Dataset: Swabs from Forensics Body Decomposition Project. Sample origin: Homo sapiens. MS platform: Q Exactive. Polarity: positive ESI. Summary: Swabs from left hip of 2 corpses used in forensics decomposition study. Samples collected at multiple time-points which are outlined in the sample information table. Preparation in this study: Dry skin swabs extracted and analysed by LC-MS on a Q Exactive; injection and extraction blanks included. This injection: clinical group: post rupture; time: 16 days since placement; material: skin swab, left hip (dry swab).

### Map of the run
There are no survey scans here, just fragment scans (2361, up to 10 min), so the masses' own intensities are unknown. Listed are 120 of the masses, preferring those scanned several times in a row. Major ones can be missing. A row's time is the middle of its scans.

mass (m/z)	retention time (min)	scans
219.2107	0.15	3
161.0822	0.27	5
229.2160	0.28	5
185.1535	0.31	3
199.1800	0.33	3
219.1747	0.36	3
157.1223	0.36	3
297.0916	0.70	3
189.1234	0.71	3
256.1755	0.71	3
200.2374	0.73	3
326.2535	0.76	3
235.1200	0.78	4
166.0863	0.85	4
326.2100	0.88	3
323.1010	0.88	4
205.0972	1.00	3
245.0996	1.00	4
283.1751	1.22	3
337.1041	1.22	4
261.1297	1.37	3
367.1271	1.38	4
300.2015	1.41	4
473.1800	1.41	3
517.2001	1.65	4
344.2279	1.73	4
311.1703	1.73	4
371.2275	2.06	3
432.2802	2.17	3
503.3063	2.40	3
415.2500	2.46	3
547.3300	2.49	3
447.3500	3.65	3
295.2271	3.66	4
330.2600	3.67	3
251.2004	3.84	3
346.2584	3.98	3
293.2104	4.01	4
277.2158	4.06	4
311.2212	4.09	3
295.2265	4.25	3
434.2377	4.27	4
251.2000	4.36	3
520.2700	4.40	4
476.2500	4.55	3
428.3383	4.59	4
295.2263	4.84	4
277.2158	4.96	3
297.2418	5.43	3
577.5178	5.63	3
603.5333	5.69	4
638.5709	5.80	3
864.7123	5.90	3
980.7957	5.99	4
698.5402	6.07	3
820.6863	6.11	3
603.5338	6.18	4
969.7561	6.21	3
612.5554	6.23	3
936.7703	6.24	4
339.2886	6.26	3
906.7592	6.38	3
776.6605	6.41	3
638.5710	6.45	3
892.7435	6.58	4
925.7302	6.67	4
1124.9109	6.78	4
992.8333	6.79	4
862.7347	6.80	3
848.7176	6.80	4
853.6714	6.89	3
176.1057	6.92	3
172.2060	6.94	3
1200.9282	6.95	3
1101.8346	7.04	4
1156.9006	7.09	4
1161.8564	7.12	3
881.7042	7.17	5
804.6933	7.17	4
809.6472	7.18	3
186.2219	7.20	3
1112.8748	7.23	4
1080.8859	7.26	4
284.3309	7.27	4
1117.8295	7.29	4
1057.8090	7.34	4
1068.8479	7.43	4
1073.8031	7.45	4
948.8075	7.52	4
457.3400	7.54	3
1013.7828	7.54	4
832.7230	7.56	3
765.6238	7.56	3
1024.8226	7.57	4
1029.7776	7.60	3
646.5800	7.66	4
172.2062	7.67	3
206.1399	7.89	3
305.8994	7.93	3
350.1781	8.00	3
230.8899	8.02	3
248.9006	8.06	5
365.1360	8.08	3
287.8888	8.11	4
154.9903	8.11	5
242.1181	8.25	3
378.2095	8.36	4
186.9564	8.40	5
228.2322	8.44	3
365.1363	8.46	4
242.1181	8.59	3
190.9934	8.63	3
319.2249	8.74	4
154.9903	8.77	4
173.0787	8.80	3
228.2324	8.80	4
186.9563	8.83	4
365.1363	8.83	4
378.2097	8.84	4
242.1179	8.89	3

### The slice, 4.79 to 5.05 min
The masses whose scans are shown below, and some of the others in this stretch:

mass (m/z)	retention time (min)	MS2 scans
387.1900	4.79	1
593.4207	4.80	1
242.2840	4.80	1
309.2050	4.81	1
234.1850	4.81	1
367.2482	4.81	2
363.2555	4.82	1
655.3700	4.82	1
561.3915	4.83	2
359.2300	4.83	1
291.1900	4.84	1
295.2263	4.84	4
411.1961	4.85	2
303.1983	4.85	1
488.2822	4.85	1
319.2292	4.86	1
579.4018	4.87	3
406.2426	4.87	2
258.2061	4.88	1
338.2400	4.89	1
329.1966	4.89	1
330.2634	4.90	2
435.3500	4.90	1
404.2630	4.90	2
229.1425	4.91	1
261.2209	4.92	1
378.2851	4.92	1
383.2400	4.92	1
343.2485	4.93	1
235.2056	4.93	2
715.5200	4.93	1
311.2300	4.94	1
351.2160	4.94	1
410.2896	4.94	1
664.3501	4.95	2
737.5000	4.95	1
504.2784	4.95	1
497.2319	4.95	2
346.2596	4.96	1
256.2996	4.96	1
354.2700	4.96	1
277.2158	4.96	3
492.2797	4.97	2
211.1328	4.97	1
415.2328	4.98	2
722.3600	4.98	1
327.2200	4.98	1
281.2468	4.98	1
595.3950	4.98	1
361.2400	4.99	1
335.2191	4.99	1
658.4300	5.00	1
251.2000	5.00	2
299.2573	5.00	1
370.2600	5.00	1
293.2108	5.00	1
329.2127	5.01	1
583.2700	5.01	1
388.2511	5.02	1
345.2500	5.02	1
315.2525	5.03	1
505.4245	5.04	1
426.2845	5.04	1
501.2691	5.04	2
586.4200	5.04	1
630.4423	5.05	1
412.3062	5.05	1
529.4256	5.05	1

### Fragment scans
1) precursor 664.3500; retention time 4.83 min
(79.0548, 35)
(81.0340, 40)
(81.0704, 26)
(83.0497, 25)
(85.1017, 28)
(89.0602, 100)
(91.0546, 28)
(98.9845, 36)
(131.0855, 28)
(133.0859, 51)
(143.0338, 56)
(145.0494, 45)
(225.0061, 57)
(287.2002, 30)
Fragments with one fitting formula: 131.0855 C10H11+, 91.0546 C7H7+, 89.0602 C4H9O2+, 85.1017 C6H13+, 83.0497 C5H7O+, 81.0704 C6H9+, 81.0340 C5H5O+, 79.0548 C6H7+. Formula: undetermined. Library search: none.

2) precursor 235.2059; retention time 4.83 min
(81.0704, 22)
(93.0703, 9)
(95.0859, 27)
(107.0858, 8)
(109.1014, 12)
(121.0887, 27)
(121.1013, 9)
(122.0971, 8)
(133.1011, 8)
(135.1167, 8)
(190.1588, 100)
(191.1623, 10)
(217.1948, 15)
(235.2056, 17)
Best ion formula, uncertain: C16H27O+. Much of the strong signal is not assigned to this ion.

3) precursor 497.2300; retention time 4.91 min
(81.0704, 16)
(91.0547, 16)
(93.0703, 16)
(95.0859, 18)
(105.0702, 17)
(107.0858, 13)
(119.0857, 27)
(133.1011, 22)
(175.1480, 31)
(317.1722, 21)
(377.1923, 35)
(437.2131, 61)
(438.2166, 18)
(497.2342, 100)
Fragments with one fitting formula: 119.0857 C9H11+, 107.0858 C8H11+, 105.0702 C8H9+, 95.0859 C7H11+, 93.0703 C7H9+, 91.0547 C7H7+, 81.0704 C6H9+. Formula: undetermined. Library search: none.

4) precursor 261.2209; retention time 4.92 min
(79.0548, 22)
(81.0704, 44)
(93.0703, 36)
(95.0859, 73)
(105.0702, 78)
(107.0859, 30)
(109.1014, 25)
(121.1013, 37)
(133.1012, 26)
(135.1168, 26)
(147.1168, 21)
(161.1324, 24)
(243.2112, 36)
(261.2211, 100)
Ion formula C18H29O+; adduct and structure open. Estimated probability 1.00.
Assigned peaks: m/z 261.2211 precursor; m/z 243.2112 C18H27+; m/z 161.1324 C12H17+; m/z 147.1168 C11H15+; m/z 135.1168 C10H15+; m/z 121.1013 C9H13+; m/z 109.1014 C8H13+; m/z 107.0859 C8H11+; m/z 105.0702 C8H9+; m/z 95.0859 C7H11+; m/z 93.0703 C7H9+; m/z 81.0704 C6H9+; m/z 79.0548 C6H7+

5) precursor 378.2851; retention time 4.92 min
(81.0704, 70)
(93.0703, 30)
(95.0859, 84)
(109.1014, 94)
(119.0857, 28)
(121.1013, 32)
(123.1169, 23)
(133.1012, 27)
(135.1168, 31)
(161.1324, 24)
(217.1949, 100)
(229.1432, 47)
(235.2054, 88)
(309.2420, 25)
Ion C19H40NO6+, likely [M+NH4]+ of C19H36O6; structure open. Estimated probability 0.99.
Assigned peaks: m/z 235.2054 C16H27O+; m/z 217.1949 C16H25+; m/z 161.1324 C12H17+; m/z 135.1168 C10H15+; m/z 123.1169 C9H15+; m/z 121.1013 C9H13+; m/z 119.0857 C9H11+; m/z 109.1014 C8H13+; m/z 95.0859 C7H11+; m/z 93.0703 C7H9+; m/z 81.0704 C6H9+

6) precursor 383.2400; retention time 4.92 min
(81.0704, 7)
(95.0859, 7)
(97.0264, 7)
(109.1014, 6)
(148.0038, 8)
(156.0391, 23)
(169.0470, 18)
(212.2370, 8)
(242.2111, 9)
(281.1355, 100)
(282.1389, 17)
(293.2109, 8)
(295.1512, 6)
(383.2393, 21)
Elutes with scan 5, and together they fit one molecule, C19H36O6, as [M+NH4]+ there and [M+Na]+ here. That would make the ion C19H36NaO6+.
Assigned peaks: m/z 383.2393 precursor; m/z 295.1512 C14H24NaO5+; m/z 281.1355 C13H22NaO5+; m/z 169.0470 C6H10NaO4+; m/z 109.1014 C8H13+; m/z 97.0264 C3H6NaO2+; m/z 95.0859 C7H11+; m/z 81.0704 C6H9+

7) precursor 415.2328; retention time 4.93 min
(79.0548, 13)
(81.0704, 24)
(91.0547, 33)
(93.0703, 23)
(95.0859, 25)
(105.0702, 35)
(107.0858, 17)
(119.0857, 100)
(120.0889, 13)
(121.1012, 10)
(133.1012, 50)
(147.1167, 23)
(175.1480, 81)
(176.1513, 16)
Ion C21H35O8+, likely [M+H]+ of C21H34O8; structure open. Estimated probability 0.88.
Assigned peaks: m/z 175.1480 C13H19+; m/z 147.1167 C11H15+; m/z 121.1012 C9H13+; m/z 119.0857 C9H11+; m/z 107.0858 C8H11+; m/z 105.0702 C8H9+; m/z 95.0859 C7H11+; m/z 93.0703 C7H9+; m/z 91.0547 C7H7+; m/z 81.0704 C6H9+; m/z 79.0548 C6H7+
Ranked candidates for C21H34O8 [M+H]+: CC(=O)OC(C)C=CC1=C(C)CC(OC2OC(CO)C(O)C(O)C2O)CC1(C)C (in silico), p=0.11; none of these, p=0.89

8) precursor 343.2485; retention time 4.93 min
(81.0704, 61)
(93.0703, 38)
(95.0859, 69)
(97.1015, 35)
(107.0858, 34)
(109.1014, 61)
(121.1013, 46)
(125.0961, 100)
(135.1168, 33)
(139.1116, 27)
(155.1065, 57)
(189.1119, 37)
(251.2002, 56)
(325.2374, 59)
Ion C19H35O5+, likely [M+H]+ of C19H34O5; structure open. Estimated probability 0.79.
Assigned peaks: m/z 325.2374 C19H33O4+; m/z 251.2002 C16H27O2+; m/z 189.1119 C9H17O4+; m/z 155.1065 C9H15O2+; m/z 139.1116 C9H15O+; m/z 135.1168 C10H15+; m/z 125.0961 C8H13O+; m/z 121.1013 C9H13+; m/z 109.1014 C8H13+; m/z 107.0858 C8H11+; m/z 97.1015 C7H13+; m/z 95.0859 C7H11+; m/z 93.0703 C7H9+; m/z 81.0704 C6H9+

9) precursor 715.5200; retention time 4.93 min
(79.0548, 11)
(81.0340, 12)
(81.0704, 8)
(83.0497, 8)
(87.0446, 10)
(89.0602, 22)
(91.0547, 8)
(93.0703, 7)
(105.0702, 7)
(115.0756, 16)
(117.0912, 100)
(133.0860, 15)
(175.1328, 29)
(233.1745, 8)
[M+H]+ of C36H74O13; best candidate, uncertain: PPG (12), CC(O)COC(C)COC(C)COC(C)COC(C)COC(C)COC(C)COC(C)COC(C)COC(C)COC(C)COC(C)CO. Estimated probability 0.62. Class: Organooxygen compounds. A better scan would help confirm this.
Assigned peaks: m/z 233.1745 C12H25O4+; m/z 175.1328 C9H19O3+; m/z 117.0912 C6H13O2+; m/z 115.0756 C6H11O2+; m/z 105.0702 C8H9+; m/z 93.0703 C7H9+; m/z 91.0547 C7H7+; m/z 89.0602 C4H9O2+; m/z 87.0446 C4H7O2+; m/z 83.0497 C5H7O+; m/z 81.0704 C6H9+; m/z 81.0340 C5H5O+; m/z 79.0548 C6H7+
Ranked candidates for C36H74O13 [M+H]+: PPG (12), CC(O)COC(C)COC(C)COC(C)COC(C)COC(C)COC(C)COC(C)COC(C)COC(C)COC(C)COC(C)CO, p=0.62; none of these, p=0.38

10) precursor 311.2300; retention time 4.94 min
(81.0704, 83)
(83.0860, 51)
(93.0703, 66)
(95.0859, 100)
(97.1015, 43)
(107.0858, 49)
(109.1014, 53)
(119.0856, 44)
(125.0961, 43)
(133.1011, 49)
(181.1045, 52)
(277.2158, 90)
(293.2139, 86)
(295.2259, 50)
Fragments with one fitting formula: 109.1014 C8H13+, 107.0858 C8H11+, 97.1015 C7H13+, 95.0859 C7H11+, 93.0703 C7H9+, 83.0860 C6H11+, 81.0704 C6H9+. Formula: undetermined. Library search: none.

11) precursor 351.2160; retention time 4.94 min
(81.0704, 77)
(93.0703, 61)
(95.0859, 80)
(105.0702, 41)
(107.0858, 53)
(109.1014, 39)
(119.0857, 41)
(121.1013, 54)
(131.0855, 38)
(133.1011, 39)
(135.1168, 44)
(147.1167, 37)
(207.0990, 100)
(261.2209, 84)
Ion C20H31O5+, likely [M+H]+ of C20H30O5; structure open. Estimated probability 0.82.
Assigned peaks: m/z 261.2209 C18H29O+; m/z 147.1167 C11H15+; m/z 135.1168 C10H15+; m/z 131.0855 C10H11+; m/z 121.1013 C9H13+; m/z 119.0857 C9H11+; m/z 109.1014 C8H13+; m/z 107.0858 C8H11+; m/z 105.0702 C8H9+; m/z 95.0859 C7H11+; m/z 93.0703 C7H9+; m/z 81.0704 C6H9+
Ranked candidates for C20H30O5 [M+H]+: CCC=CCC=CCC=CCCCCCCCC(=O)OC(=O)C(=O)O (in silico), p=0.17; none of these, p=0.83

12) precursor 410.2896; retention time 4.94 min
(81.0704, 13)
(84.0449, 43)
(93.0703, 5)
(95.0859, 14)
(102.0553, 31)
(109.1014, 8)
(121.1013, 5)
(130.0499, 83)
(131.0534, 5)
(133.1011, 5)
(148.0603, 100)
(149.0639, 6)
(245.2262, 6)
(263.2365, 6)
Ion C23H40NO5+, likely [M+H]+ of C23H39NO5; structure open. Estimated probability 0.97. Class: Carboxylic acids and derivatives.
Assigned peaks: m/z 263.2365 C18H31O+; m/z 245.2262 C18H29+; m/z 148.0603 C5H10NO4+; m/z 130.0499 C5H8NO3+; m/z 121.1013 C9H13+; m/z 109.1014 C8H13+; m/z 102.0553 C4H8NO2+; m/z 95.0859 C7H11+; m/z 93.0703 C7H9+; m/z 84.0449 C4H6NO+; m/z 81.0704 C6H9+

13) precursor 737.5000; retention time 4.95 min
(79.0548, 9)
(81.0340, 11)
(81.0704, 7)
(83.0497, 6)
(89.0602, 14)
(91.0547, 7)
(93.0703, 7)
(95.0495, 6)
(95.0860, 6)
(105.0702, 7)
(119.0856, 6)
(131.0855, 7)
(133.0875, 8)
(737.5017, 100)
Appears at about the same time as scan 9, and the two masses fit one molecule, C36H74O13, as [M+H]+ there and [M+Na]+ here. [M+Na]+ of C36H74O13; best candidate, uncertain: PPG (12), CC(O)COC(C)COC(C)COC(C)COC(C)COC(C)COC(C)COC(C)COC(C)COC(C)COC(C)COC(C)CO. Estimated probability 0.60. Class: Organooxygen compounds. This ion alone may not settle the call.
Assigned peaks: m/z 737.5017 precursor; m/z 131.0855 C10H11+; m/z 119.0856 C9H11+; m/z 105.0702 C8H9+; m/z 95.0860 C7H11+; m/z 95.0495 C6H7O+; m/z 93.0703 C7H9+; m/z 91.0547 C7H7+; m/z 89.0602 C4H9O2+; m/z 83.0497 C5H7O+; m/z 81.0704 C6H9+; m/z 81.0340 C5H5O+; m/z 79.0548 C6H7+

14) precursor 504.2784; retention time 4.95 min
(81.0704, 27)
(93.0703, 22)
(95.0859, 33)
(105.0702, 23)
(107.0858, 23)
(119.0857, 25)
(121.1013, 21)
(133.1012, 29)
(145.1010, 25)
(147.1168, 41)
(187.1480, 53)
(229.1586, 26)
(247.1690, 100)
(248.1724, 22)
Ion C24H42NO10+, likely [M+NH4]+ of C24H38O10; structure open. Estimated probability 0.98.
Assigned peaks: m/z 247.1690 C16H23O2+; m/z 229.1586 C16H21O+; m/z 187.1480 C14H19+; m/z 147.1168 C11H15+; m/z 145.1010 C11H13+; m/z 121.1013 C9H13+; m/z 119.0857 C9H11+; m/z 107.0858 C8H11+; m/z 105.0702 C8H9+; m/z 95.0859 C7H11+; m/z 93.0703 C7H9+; m/z 81.0704 C6H9+

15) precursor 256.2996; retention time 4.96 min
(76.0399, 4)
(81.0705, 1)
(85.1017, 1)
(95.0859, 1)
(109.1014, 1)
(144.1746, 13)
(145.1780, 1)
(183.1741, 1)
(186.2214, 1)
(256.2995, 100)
Ion formula C17H38N+; adduct and structure open. Estimated probability 0.95.
Assigned peaks: m/z 256.2995 precursor; m/z 186.2214 C12H28N+; m/z 144.1746 C9H22N+; m/z 85.1017 C6H13+

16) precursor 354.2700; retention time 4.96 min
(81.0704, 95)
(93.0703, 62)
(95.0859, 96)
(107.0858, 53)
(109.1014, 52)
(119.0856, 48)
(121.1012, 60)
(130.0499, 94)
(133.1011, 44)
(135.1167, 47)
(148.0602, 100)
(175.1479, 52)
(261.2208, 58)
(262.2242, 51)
Fragments with one fitting formula: 135.1167 C10H15+, 130.0499 C5H8NO3+, 121.1012 C9H13+, 119.0856 C9H11+, 109.1014 C8H13+, 107.0858 C8H11+, 95.0859 C7H11+, 93.0703 C7H9+, 81.0704 C6H9+. Formula: undetermined. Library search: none.

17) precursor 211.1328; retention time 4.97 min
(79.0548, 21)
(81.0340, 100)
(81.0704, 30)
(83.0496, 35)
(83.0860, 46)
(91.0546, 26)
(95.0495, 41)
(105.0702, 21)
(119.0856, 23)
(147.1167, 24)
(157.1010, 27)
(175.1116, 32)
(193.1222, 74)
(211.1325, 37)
Ion formula C12H19O3+; adduct and structure open. Estimated probability 1.00.
Assigned peaks: m/z 211.1325 precursor; m/z 193.1222 C12H17O2+; m/z 175.1116 C12H15O+; m/z 157.1010 C12H13+; m/z 147.1167 C11H15+; m/z 119.0856 C9H11+; m/z 105.0702 C8H9+; m/z 95.0495 C6H7O+; m/z 91.0546 C7H7+; m/z 83.0860 C6H11+; m/z 83.0496 C5H7O+; m/z 81.0704 C6H9+; m/z 81.0340 C5H5O+; m/z 79.0548 C6H7+
Ranked candidates for C12H18O3 [M+H]+: 2-furan-octanoic acid, O=C(O)CCCCCCCc1ccco1, p=0.29; none of these, p=0.71

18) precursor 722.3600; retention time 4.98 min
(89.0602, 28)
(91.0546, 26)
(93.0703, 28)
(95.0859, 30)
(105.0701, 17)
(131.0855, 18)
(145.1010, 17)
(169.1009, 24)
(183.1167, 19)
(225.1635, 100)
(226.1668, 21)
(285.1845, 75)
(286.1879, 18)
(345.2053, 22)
Fragments with one fitting formula: 169.1009 C13H13+, 145.1010 C11H13+, 131.0855 C10H11+, 105.0701 C8H9+, 95.0859 C7H11+, 93.0703 C7H9+, 91.0546 C7H7+, 89.0602 C4H9O2+. Formula: undetermined. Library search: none.

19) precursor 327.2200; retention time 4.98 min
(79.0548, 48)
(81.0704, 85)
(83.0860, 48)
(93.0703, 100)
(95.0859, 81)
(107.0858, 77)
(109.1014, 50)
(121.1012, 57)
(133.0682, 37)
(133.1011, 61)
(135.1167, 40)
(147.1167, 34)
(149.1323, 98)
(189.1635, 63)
Fragments with one fitting formula: 149.1323 C11H17+, 147.1167 C11H15+, 135.1167 C10H15+, 121.1012 C9H13+, 109.1014 C8H13+, 107.0858 C8H11+, 95.0859 C7H11+, 93.0703 C7H9+, 83.0860 C6H11+, 81.0704 C6H9+, 79.0548 C6H7+. Formula candidates: C16H31N4OS+, score 0.11. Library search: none.

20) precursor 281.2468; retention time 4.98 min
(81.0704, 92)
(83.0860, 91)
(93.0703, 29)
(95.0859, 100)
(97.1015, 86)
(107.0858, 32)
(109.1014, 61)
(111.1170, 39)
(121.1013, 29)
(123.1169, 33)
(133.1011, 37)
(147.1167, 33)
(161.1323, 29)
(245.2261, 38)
Ion formula C18H33O2+; adduct and structure open. Estimated probability 1.00.
Assigned peaks: m/z 245.2261 C18H29+; m/z 147.1167 C11H15+; m/z 123.1169 C9H15+; m/z 121.1013 C9H13+; m/z 111.1170 C8H15+; m/z 109.1014 C8H13+; m/z 107.0858 C8H11+; m/z 97.1015 C7H13+; m/z 95.0859 C7H11+; m/z 93.0703 C7H9+; m/z 83.0860 C6H11+; m/z 81.0704 C6H9+

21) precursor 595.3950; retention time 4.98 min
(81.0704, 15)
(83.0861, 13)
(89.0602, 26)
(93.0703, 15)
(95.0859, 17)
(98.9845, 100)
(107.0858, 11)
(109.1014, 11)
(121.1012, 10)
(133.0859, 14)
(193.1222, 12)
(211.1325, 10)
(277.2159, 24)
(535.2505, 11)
Fragments with one fitting formula: 121.1012 C9H13+, 109.1014 C8H13+, 107.0858 C8H11+, 95.0859 C7H11+, 93.0703 C7H9+, 89.0602 C4H9O2+, 83.0861 C6H11+, 81.0704 C6H9+. Formula candidates: C30H60O9P+, score 0.17. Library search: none.

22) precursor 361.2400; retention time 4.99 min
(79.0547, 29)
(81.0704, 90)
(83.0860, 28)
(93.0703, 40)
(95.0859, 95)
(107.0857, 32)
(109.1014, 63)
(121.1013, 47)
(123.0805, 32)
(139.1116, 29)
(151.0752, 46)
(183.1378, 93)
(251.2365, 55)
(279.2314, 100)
Formula candidates: C19H37O4S+, score 0.58. If right, neutral C19H36O4S, [M+H]+. Assuming C19H37O4S+: fragments: 279.2314 C18H31O2+, 251.2365 C17H31O+, 183.1378 C11H19O2+, 151.0752 C9H11O2+, 139.1116 C9H15O+, 123.0805 C8H11O+, 121.1013 C9H13+, 109.1014 C8H13+, 107.0857 C8H11+, 95.0859 C7H11+, 93.0703 C7H9+, 83.0860 C6H11+, 81.0704 C6H9+, 79.0547 C6H7+. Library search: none.

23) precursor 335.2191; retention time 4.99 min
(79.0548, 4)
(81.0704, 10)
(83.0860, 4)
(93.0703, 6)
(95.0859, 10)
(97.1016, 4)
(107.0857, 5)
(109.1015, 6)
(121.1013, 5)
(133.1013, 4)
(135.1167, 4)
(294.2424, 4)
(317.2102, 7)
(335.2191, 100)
Ion C18H32NaO4+, likely [M+Na]+ of C18H32O4; structure open. Estimated probability 0.87.
Assigned peaks: m/z 335.2191 precursor; m/z 317.2102 C18H30NaO3+; m/z 135.1167 C10H15+; m/z 121.1013 C9H13+; m/z 109.1015 C8H13+; m/z 107.0857 C8H11+; m/z 97.1016 C7H13+; m/z 95.0859 C7H11+; m/z 93.0703 C7H9+; m/z 83.0860 C6H11+; m/z 81.0704 C6H9+; m/z 79.0548 C6H7+

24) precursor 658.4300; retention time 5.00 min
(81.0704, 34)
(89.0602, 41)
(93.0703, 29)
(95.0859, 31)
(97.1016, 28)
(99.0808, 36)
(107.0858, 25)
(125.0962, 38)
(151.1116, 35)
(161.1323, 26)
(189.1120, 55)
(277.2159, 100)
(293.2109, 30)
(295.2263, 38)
Formula candidates: C38H60NO8+, score 0.62. If right, neutral C38H59NO8, [M+H]+. Assuming C38H60NO8+: assigned ions: 295.2263 C18H31O3+, 293.2109 C18H29O3+, 277.2159 C18H29O2+, 189.1120 C9H17O4+, 161.1323 C12H17+, 151.1116 C10H15O+, 125.0962 C8H13O+, 107.0858 C8H11+, 99.0808 C6H11O+, 97.1016 C7H13+, 95.0859 C7H11+, 93.0703 C7H9+, 81.0704 C6H9+. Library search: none.

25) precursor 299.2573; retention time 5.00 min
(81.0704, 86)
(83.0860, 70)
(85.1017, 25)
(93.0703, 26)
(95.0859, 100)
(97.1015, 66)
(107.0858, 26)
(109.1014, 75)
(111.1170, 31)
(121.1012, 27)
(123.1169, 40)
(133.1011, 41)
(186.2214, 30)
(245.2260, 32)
Ion formula C18H35O3+; adduct and structure open. Estimated probability 1.00.
Assigned peaks: m/z 245.2260 C18H29+; m/z 123.1169 C9H15+; m/z 121.1012 C9H13+; m/z 111.1170 C8H15+; m/z 109.1014 C8H13+; m/z 107.0858 C8H11+; m/z 97.1015 C7H13+; m/z 95.0859 C7H11+; m/z 93.0703 C7H9+; m/z 85.1017 C6H13+; m/z 83.0860 C6H11+; m/z 81.0704 C6H9+

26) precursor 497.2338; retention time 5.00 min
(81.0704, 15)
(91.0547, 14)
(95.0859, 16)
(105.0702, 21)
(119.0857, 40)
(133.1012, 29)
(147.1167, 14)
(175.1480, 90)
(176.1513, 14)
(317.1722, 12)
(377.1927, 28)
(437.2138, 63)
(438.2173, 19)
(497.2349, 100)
Ion C23H38NaO10+, likely [M+Na]+ of C23H38O10; structure open. Estimated probability 0.90. Class: Carboxylic acids and derivatives. This ion alone may not settle the call.
Assigned peaks: m/z 497.2349 precursor; m/z 437.2138 C21H34NaO8+; m/z 377.1927 C19H30NaO6+; m/z 317.1722 C17H26NaO4+; m/z 175.1480 C13H19+; m/z 147.1167 C11H15+; m/z 119.0857 C9H11+; m/z 105.0702 C8H9+; m/z 95.0859 C7H11+; m/z 91.0547 C7H7+; m/z 81.0704 C6H9+

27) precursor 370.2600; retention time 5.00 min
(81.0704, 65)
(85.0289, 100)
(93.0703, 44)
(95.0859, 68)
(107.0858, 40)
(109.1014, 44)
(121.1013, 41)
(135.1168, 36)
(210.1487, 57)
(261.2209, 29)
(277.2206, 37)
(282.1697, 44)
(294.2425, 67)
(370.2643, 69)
Fragments with one fitting formula: 135.1168 C10H15+, 121.1013 C9H13+, 109.1014 C8H13+, 107.0858 C8H11+, 95.0859 C7H11+, 93.0703 C7H9+, 85.0289 C4H5O2+, 81.0704 C6H9+. Formula candidates: C20H36NO5+, score 0.38. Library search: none. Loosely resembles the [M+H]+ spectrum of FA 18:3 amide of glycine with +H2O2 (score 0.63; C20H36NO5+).

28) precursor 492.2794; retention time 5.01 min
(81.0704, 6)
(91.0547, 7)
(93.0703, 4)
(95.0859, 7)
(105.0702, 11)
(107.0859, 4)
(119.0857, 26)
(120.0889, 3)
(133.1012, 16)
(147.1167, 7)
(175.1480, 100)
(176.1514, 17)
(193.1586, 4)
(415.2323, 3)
Ion C23H42NO10+, likely [M+NH4]+ of C23H38O10; structure open. Estimated probability 0.96. Class: Carboxylic acids and derivatives.
Assigned peaks: m/z 175.1480 C13H19+; m/z 147.1167 C11H15+; m/z 119.0857 C9H11+; m/z 107.0859 C8H11+; m/z 105.0702 C8H9+; m/z 95.0859 C7H11+; m/z 93.0703 C7H9+; m/z 91.0547 C7H7+; m/z 81.0704 C6H9+

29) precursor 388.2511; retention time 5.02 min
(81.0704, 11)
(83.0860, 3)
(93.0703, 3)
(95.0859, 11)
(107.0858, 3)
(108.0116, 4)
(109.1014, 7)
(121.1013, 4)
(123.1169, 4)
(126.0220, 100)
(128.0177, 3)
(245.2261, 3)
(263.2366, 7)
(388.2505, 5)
[M+H]+ of FA 18:2 amide of taurine, C20H37NO4S; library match, given at the level the spectrum supports.
Assigned peaks: m/z 388.2505 precursor; m/z 263.2366 C18H31O+; m/z 245.2261 C18H29+; m/z 126.0220 C2H8NO3S+; m/z 123.1169 C9H15+; m/z 121.1013 C9H13+; m/z 109.1014 C8H13+; m/z 108.0116 C2H6NO2S+; m/z 107.0858 C8H11+; m/z 95.0859 C7H11+; m/z 93.0703 C7H9+; m/z 83.0860 C6H11+; m/z 81.0704 C6H9+

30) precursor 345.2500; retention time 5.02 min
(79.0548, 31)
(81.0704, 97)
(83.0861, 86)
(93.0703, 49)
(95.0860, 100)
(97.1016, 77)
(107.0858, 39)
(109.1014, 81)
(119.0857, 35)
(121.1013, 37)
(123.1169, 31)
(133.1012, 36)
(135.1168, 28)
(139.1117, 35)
Fragments with one fitting formula: 135.1168 C10H15+, 123.1169 C9H15+, 121.1013 C9H13+, 119.0857 C9H11+, 109.1014 C8H13+, 107.0858 C8H11+, 97.1016 C7H13+, 95.0860 C7H11+, 93.0703 C7H9+, 83.0861 C6H11+, 81.0704 C6H9+, 79.0548 C6H7+. Formula candidates: C16H33N4O4+, score 0.22. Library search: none.

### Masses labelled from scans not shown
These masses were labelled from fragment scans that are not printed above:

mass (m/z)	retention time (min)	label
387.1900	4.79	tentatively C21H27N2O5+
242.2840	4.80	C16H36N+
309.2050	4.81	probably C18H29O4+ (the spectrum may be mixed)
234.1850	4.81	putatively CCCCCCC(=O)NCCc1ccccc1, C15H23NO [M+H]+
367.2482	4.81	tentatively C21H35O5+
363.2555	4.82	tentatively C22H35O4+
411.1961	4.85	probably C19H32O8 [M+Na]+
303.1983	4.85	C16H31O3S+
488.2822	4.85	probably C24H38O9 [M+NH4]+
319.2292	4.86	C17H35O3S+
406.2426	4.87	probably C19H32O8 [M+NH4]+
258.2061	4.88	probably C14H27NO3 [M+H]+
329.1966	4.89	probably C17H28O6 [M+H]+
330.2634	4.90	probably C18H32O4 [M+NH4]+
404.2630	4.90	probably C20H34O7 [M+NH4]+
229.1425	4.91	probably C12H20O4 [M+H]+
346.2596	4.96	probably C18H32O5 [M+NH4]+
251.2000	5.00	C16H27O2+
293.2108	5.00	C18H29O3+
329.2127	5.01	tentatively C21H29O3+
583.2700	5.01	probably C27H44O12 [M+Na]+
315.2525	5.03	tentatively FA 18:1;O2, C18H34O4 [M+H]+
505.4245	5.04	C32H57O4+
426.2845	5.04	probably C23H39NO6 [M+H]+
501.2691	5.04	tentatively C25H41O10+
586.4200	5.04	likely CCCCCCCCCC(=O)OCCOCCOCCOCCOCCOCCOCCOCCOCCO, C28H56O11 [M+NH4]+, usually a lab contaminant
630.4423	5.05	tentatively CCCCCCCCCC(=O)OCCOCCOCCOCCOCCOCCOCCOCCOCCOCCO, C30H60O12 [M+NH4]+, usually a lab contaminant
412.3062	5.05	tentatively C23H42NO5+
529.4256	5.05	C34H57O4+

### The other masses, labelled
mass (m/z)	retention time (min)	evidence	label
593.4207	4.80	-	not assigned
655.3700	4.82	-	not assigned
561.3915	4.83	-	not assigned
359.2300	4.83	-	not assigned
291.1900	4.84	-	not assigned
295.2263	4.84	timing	probably [M+H-H2O]+ of the molecule that gives 330.2634 (C18H32O4)
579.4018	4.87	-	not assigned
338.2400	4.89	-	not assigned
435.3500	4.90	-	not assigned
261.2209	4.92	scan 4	C18H29O+
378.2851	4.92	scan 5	probably C19H36O6 [M+NH4]+
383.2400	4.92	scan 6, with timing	probably [M+Na]+ of the molecule that gives 378.2851 (C19H36O6)
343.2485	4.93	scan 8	probably C19H34O5 [M+H]+
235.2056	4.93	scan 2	tentatively C16H27O+ (the spectrum may be mixed)
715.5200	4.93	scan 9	tentatively PPG (12), C36H74O13 [M+H]+, usually a lab contaminant
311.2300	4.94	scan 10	not assigned
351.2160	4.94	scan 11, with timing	probably C20H30O5 [M+H]+, though it may just be [M+Na]+ of the molecule that gives 346.2596 (C18H32O5)
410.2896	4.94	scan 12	probably C23H39NO5 [M+H]+
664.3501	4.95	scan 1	not assigned
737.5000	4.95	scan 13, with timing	probably [M+Na]+ of the molecule that gives 715.5200 (tentatively PPG (12)), usually a lab contaminant
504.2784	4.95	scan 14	probably C24H38O10 [M+NH4]+
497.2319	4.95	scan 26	probably C23H38O10 [M+Na]+
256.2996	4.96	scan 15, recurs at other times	C17H38N+ (perhaps background, or a peak's tail)
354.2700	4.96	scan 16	not assigned
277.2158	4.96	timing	probably [M+H-2H2O]+ of the molecule that gives 335.2191 (C18H32O4)
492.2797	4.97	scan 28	probably C23H38O10 [M+NH4]+
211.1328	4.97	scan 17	C12H19O3+
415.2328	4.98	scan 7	probably C21H34O8 [M+H]+
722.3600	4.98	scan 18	not assigned
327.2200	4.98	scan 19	not assigned
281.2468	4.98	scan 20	C18H33O2+
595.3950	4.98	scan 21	not assigned
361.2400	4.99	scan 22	not assigned
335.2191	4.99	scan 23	probably C18H32O4 [M+Na]+
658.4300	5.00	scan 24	not assigned
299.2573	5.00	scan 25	C18H35O3+
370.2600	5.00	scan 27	not assigned
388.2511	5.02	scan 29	putatively FA 18:2 amide of taurine, C20H37NO4S [M+H]+
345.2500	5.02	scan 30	not assigned

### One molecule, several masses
- At 4.90 min, 2 masses probably come from one molecule, C18H32O4: 330.2634 [M+NH4]+ and 295.2263 [M+H-H2O]+.
- At 4.92 min, 2 masses probably come from one molecule, C19H36O6: 378.2851 [M+NH4]+ and 383.2400 [M+Na]+.
- At 4.93 min, 2 masses probably come from one molecule, tentatively PPG (12) (C36H74O13), usually a lab contaminant: 715.5200 [M+H]+ and 737.5000 [M+Na]+.
- At 4.99 min, 2 masses probably come from one molecule, C18H32O4: 335.2191 [M+Na]+ and 277.2158 [M+H-2H2O]+.